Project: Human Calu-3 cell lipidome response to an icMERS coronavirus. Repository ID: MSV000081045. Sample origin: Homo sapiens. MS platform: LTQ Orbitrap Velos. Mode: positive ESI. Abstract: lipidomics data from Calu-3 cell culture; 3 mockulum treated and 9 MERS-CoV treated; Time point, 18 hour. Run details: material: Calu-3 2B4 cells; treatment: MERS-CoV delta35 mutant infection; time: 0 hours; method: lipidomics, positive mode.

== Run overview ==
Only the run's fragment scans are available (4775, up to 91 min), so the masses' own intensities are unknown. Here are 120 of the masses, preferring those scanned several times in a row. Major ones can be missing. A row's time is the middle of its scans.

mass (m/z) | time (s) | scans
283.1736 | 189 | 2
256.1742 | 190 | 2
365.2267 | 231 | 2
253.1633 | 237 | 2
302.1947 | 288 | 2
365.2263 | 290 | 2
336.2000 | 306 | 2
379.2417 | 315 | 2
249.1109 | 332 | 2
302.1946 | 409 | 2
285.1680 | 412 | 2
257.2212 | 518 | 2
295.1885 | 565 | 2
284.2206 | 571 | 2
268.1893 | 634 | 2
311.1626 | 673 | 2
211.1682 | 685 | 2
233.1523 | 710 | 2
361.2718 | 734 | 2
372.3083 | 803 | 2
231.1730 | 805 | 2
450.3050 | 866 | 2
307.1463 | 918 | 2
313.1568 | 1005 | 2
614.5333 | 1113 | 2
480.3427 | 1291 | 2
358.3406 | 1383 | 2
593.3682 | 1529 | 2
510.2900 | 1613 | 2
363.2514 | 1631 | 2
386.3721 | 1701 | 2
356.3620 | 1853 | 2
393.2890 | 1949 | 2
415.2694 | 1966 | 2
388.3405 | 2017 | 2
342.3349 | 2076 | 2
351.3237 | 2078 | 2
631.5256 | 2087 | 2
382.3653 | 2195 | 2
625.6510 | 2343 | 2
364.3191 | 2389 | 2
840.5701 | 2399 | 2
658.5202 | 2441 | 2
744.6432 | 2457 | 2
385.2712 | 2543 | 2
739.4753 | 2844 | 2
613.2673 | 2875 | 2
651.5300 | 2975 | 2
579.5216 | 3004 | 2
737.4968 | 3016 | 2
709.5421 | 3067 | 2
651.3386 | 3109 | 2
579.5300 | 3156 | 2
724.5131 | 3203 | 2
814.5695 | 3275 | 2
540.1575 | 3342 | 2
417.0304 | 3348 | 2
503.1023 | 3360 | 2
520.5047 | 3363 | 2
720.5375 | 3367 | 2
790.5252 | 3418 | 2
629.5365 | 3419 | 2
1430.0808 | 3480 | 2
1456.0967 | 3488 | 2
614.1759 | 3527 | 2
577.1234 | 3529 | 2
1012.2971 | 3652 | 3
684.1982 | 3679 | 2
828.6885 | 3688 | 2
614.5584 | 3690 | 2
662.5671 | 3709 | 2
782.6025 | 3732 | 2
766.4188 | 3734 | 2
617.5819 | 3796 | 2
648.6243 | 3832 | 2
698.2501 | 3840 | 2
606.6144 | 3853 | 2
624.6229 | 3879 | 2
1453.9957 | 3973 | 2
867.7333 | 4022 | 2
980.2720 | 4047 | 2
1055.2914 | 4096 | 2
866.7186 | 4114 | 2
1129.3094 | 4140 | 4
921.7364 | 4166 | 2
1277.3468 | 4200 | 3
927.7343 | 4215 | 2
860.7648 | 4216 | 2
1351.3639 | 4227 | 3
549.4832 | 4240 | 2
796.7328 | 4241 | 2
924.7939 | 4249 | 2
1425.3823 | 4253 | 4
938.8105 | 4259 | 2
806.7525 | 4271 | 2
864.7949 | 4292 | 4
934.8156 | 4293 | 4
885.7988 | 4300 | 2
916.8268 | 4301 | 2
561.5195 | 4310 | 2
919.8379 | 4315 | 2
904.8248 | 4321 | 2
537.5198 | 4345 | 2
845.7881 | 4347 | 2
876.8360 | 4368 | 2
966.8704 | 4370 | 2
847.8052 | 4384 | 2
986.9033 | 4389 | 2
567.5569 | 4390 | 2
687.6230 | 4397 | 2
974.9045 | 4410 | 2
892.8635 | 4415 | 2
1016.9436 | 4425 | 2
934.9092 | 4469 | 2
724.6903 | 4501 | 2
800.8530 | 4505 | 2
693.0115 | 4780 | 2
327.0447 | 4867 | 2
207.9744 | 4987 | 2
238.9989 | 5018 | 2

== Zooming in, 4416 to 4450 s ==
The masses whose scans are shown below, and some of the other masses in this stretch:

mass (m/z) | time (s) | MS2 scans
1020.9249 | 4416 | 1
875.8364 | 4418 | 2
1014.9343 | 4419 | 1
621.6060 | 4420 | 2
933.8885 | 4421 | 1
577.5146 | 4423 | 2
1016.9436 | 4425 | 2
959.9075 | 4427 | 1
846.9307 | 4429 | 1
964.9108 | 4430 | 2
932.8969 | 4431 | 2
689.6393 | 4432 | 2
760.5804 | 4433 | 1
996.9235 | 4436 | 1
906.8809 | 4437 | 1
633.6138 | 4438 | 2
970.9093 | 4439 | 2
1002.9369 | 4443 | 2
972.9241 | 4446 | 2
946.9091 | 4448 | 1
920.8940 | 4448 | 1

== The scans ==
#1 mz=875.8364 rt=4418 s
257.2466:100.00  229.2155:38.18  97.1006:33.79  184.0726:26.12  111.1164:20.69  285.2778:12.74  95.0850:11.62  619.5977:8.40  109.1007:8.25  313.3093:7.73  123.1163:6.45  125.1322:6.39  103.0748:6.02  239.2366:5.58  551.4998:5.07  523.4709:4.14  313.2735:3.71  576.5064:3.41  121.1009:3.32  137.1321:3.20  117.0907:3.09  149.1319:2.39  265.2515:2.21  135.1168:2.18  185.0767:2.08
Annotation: Likely formula C57H110O5 ([M+H]+, ion C57H111O5+). Confidence 0.94. Class: Glycerolipids.
Peaks: 619.5977 = C41H79O3+; 551.4998 = C35H67O4+; 523.4709 = C33H63O4+; 313.3093 = C20H41O2+; 285.2778 = C18H37O2+; 257.2466 = C16H33O2+; 239.2366 = C16H31O+; 229.2155 = C14H29O2+; 125.1322 = C9H17+; 123.1163 = C9H15+; 111.1164 = C8H15+; 109.1007 = C8H13+; 103.0748 = C5H11O2+; 97.1006 = C7H13+; 95.0850 = C7H11+

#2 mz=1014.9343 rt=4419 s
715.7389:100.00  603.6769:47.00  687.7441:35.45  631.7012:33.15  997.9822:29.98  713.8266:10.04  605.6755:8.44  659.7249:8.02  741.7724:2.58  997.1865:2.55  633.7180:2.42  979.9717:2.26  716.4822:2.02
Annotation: Ion formula probably C65H124NO6+.

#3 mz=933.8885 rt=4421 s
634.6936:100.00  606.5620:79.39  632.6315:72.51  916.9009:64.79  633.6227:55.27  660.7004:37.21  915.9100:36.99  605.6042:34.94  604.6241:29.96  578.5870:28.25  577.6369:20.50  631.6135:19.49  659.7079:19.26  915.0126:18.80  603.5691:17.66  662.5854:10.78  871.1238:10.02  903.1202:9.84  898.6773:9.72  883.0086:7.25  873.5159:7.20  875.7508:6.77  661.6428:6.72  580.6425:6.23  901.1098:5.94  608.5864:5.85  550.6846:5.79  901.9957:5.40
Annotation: Ion formula probably C59H117N2O5+. This scan alone may not settle the call. Confidence 0.75.
Peaks: 662.5854 = C42H78O5+•; 660.7004 = C45H90NO+; 659.7079 = C46H91O+; 632.6315 = C42H82NO2+; 631.6135 = C41H79N2O2+; 603.5691 = C40H75O3+; 578.5870 = C38H76NO2+; 577.6369 = C39H81N2+

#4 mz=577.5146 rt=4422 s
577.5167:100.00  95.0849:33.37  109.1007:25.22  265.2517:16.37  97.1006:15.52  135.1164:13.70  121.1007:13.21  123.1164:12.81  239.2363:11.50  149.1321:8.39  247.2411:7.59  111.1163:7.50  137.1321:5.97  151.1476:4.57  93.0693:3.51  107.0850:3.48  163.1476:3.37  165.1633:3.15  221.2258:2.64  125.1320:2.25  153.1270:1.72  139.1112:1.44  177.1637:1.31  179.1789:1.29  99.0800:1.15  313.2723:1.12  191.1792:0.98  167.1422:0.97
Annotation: Ion formula C37H69O4+; adduct and structure open. Confidence 1.00. Class: Glycerolipids.
Peaks: 577.5167 = precursor; 265.2517 = C18H33O+; 247.2411 = C18H31+; 239.2363 = C16H31O+; 221.2258 = C16H29+; 165.1633 = C12H21+; 163.1476 = C12H19+; 153.1270 = C10H17O+; 151.1476 = C11H19+; 149.1321 = C11H17+; 139.1112 = C9H15O+; 137.1321 = C10H17+; 135.1164 = C10H15+; 125.1320 = C9H17+; 123.1164 = C9H15+; 121.1007 = C9H13+; 111.1163 = C8H15+; 109.1007 = C8H13+; 107.0850 = C8H11+; 97.1006 = C7H13+; 95.0849 = C7H11+; 93.0693 = C7H9+

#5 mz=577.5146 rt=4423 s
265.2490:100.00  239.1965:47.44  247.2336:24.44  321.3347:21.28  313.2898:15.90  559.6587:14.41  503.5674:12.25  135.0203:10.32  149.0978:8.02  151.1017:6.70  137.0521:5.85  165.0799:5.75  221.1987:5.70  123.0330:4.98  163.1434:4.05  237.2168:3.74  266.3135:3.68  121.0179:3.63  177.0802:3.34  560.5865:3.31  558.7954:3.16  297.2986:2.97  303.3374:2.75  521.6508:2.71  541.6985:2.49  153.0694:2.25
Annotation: Ion formula probably C37H69O4+.

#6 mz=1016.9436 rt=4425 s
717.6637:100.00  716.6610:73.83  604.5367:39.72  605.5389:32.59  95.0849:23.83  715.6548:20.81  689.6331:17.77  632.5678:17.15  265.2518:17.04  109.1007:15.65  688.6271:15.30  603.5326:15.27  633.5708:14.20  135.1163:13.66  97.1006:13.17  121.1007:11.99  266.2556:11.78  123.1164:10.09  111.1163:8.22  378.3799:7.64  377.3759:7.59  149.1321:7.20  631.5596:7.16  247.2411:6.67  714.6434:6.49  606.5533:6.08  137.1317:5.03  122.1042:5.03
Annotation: Ion formula probably C65H124NO6+. The selected precursor is its M+2 isotope peak. Confidence 0.67.

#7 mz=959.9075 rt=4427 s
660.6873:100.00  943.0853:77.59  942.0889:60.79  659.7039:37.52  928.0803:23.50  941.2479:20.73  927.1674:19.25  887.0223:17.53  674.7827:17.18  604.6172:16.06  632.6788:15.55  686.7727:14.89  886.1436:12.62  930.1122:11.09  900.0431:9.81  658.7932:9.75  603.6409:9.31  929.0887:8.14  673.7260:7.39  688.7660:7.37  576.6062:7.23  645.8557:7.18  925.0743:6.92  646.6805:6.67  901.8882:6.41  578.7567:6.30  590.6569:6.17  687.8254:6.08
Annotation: Ion formula probably C61H119N2O5+. This ion alone may not settle the call.

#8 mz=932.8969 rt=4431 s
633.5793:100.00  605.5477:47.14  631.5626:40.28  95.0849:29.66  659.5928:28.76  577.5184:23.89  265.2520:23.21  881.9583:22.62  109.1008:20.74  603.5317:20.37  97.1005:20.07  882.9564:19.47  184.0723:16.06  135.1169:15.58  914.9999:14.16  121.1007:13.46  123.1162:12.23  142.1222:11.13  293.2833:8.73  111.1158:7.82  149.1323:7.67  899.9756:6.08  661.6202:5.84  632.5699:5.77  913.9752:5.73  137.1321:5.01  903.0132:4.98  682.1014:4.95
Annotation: Ion formula probably C60H118NO5+.
Peaks: 633.5793 = C41H77O4+; 605.5477 = C39H73O4+; 577.5184 = C37H69O4+; 293.2833 = C20H37O+; 265.2520 = C18H33O+; 149.1323 = C11H17+; 137.1321 = C10H17+; 135.1169 = C10H15+; 123.1162 = C9H15+; 121.1007 = C9H13+; 111.1158 = C8H15+; 109.1008 = C8H13+; 97.1005 = C7H13+; 95.0849 = C7H11+

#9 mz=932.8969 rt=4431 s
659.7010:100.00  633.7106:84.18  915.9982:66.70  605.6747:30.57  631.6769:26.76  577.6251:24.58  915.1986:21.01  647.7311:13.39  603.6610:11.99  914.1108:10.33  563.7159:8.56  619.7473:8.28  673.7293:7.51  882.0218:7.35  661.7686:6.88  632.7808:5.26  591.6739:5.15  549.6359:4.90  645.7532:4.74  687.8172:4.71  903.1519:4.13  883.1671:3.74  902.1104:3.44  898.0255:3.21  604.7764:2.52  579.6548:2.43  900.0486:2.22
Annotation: Ion formula probably C60H118NO5+. This scan alone may not settle the call.

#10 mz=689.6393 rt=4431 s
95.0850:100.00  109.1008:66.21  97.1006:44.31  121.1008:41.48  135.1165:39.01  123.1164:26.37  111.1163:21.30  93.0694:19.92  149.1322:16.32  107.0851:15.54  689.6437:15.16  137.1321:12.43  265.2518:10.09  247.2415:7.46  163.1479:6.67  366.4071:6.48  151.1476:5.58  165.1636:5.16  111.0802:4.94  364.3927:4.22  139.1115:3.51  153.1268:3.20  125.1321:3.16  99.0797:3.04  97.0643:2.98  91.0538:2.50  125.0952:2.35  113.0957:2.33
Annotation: Ion formula probably C45H85O4+.
Peaks: 689.6437 = precursor; 265.2518 = C18H33O+; 247.2415 = C18H31+; 165.1636 = C12H21+; 163.1479 = C12H19+; 151.1476 = C11H19+; 149.1322 = C11H17+; 137.1321 = C10H17+; 135.1165 = C10H15+; 123.1164 = C9H15+; 121.1008 = C9H13+; 111.1163 = C8H15+; 111.0802 = C7H11O+; 109.1008 = C8H13+; 107.0851 = C8H11+; 97.1006 = C7H13+; 95.0850 = C7H11+; 93.0694 = C7H9+

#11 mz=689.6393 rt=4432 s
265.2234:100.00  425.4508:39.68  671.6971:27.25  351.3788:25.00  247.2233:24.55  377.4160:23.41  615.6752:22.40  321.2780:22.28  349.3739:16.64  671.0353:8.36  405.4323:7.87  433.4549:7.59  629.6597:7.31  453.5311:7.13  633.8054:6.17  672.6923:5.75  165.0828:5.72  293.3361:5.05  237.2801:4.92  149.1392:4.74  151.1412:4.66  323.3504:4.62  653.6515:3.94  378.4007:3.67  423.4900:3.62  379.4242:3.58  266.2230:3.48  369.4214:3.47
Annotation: Ion formula probably C45H85O4+. This scan alone may not settle the call.

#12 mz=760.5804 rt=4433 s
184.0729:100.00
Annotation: Likely formula C42H82NO8P ([M+H]+, ion C42H83NO8P+). Confidence 0.96. Class: Glycerophospholipids.
Peaks: 184.0729 = C5H15NO4P+

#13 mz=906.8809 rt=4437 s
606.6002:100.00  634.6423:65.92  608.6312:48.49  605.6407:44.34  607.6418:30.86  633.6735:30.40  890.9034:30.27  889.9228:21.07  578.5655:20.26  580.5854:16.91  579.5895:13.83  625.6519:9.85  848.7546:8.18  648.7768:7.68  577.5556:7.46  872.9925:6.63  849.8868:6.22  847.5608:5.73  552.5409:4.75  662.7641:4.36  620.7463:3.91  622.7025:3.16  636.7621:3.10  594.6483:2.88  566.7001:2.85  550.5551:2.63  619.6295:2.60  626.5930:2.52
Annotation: Ion formula probably C58H116NO5+. This scan alone may not settle the call.

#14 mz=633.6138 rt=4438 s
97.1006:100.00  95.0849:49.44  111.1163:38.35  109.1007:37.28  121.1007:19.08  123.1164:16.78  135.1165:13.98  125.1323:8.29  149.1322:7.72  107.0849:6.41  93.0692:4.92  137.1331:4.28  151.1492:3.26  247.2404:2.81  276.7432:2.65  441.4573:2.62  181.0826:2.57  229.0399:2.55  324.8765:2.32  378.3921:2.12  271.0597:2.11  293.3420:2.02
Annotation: Tentative formulas, best first: C42H81O3+, score 0.82. If right, neutral C42H80O3, [M+H]+. Assuming C42H81O3+: peaks explained: 149.1322 C11H17+, 137.1331 C10H17+, 135.1165 C10H15+, 125.1323 C9H17+, 123.1164 C9H15+, 121.1007 C9H13+, 111.1163 C8H15+, 109.1007 C8H13+, 107.0849 C8H11+, 97.1006 C7H13+, 95.0849 C7H11+, 93.0692 C7H9+.

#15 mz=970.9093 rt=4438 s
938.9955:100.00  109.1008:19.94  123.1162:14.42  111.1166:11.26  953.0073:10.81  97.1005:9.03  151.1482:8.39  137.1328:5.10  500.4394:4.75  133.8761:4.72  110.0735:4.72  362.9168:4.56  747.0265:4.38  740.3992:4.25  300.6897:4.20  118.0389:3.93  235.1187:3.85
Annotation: Ion formula probably C63H120NO5+.

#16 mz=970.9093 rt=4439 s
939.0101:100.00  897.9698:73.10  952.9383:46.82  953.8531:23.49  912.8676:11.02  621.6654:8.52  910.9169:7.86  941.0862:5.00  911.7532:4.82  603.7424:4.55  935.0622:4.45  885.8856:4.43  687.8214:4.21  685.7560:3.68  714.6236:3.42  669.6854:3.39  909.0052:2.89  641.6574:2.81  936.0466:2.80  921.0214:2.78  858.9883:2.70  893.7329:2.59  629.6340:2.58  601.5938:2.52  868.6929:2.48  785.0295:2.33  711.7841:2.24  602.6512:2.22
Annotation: Ion formula probably C63H120NO5+. This scan alone may not settle the call. Some main peaks are unassigned, so the spectrum may be mixed.

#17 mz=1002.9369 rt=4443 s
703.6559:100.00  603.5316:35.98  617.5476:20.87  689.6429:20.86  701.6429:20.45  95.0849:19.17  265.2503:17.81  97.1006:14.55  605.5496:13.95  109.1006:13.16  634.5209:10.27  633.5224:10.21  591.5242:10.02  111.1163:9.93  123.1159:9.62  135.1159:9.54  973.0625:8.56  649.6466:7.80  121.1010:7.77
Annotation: [M+NH4]+ of TG 61:2, C64H120O6 (rule-based lipid annotation).
Peaks: 703.6559 = C46H87O4+; 701.6429 = C46H85O4+; 689.6429 = C45H85O4+; 649.6466 = C43H85O3+; 617.5476 = C40H73O4+; 605.5496 = C39H73O4+; 603.5316 = C39H71O4+; 135.1159 = C10H15+; 123.1159 = C9H15+; 121.1010 = C9H13+; 111.1163 = C8H15+; 109.1006 = C8H13+; 97.1006 = C7H13+; 95.0849 = C7H11+

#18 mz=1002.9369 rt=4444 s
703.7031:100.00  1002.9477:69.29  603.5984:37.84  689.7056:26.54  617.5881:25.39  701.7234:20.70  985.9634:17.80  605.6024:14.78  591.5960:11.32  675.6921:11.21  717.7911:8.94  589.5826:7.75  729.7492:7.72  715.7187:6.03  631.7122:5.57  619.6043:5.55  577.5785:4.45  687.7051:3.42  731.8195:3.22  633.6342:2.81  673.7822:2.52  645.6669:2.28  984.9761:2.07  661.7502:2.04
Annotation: Ion formula probably C64H124NO6+.

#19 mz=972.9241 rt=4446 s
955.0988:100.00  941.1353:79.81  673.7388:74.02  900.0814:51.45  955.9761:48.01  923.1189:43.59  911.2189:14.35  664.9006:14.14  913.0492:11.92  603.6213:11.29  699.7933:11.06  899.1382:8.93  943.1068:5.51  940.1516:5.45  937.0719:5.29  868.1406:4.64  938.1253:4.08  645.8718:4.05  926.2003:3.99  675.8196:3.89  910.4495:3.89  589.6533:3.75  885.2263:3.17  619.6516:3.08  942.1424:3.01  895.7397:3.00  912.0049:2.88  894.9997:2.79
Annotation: Ion formula probably C63H122NO5+. This scan alone may not settle the call. Some main peaks are unassigned, so the spectrum may be mixed.

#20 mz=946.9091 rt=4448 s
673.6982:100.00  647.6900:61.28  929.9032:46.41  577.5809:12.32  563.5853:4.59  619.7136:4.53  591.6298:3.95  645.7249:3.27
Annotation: Ion formula probably C61H120NO5+.

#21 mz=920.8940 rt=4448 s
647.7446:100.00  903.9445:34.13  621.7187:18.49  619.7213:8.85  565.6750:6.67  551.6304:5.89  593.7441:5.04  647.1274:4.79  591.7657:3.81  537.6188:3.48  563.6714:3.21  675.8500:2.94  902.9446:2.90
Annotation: Ion formula probably C59H118NO5+. This scan alone may not settle the call.

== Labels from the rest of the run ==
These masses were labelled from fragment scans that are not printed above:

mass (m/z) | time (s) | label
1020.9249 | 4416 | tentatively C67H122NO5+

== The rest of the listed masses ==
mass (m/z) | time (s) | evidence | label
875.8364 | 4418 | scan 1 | probably C57H110O5 [M+H]+
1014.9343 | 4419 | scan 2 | tentatively C65H124NO6+
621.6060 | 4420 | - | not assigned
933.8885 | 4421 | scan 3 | tentatively C59H117N2O5+
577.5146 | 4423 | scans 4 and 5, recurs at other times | C37H69O4+ (perhaps background, or a peak's tail)
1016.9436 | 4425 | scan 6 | perhaps an isotope peak of C65H124NO6+
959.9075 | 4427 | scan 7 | tentatively C61H119N2O5+
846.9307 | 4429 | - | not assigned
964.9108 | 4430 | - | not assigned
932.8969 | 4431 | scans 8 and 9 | tentatively C60H118NO5+
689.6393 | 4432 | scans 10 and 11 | tentatively C45H85O4+
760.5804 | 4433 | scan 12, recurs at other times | probably C42H82NO8P [M+H]+ (perhaps background, or a peak's tail)
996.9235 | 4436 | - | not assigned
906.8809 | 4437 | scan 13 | tentatively C58H116NO5+
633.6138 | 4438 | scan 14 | not assigned
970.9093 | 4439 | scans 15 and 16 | tentatively C63H120NO5+
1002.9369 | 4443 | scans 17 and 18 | TG 61:2, C64H120O6 [M+NH4]+
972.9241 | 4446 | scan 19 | tentatively C63H122NO5+ (the spectrum may be mixed)
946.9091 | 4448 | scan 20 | tentatively C61H120NO5+
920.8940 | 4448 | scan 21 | tentatively C59H118NO5+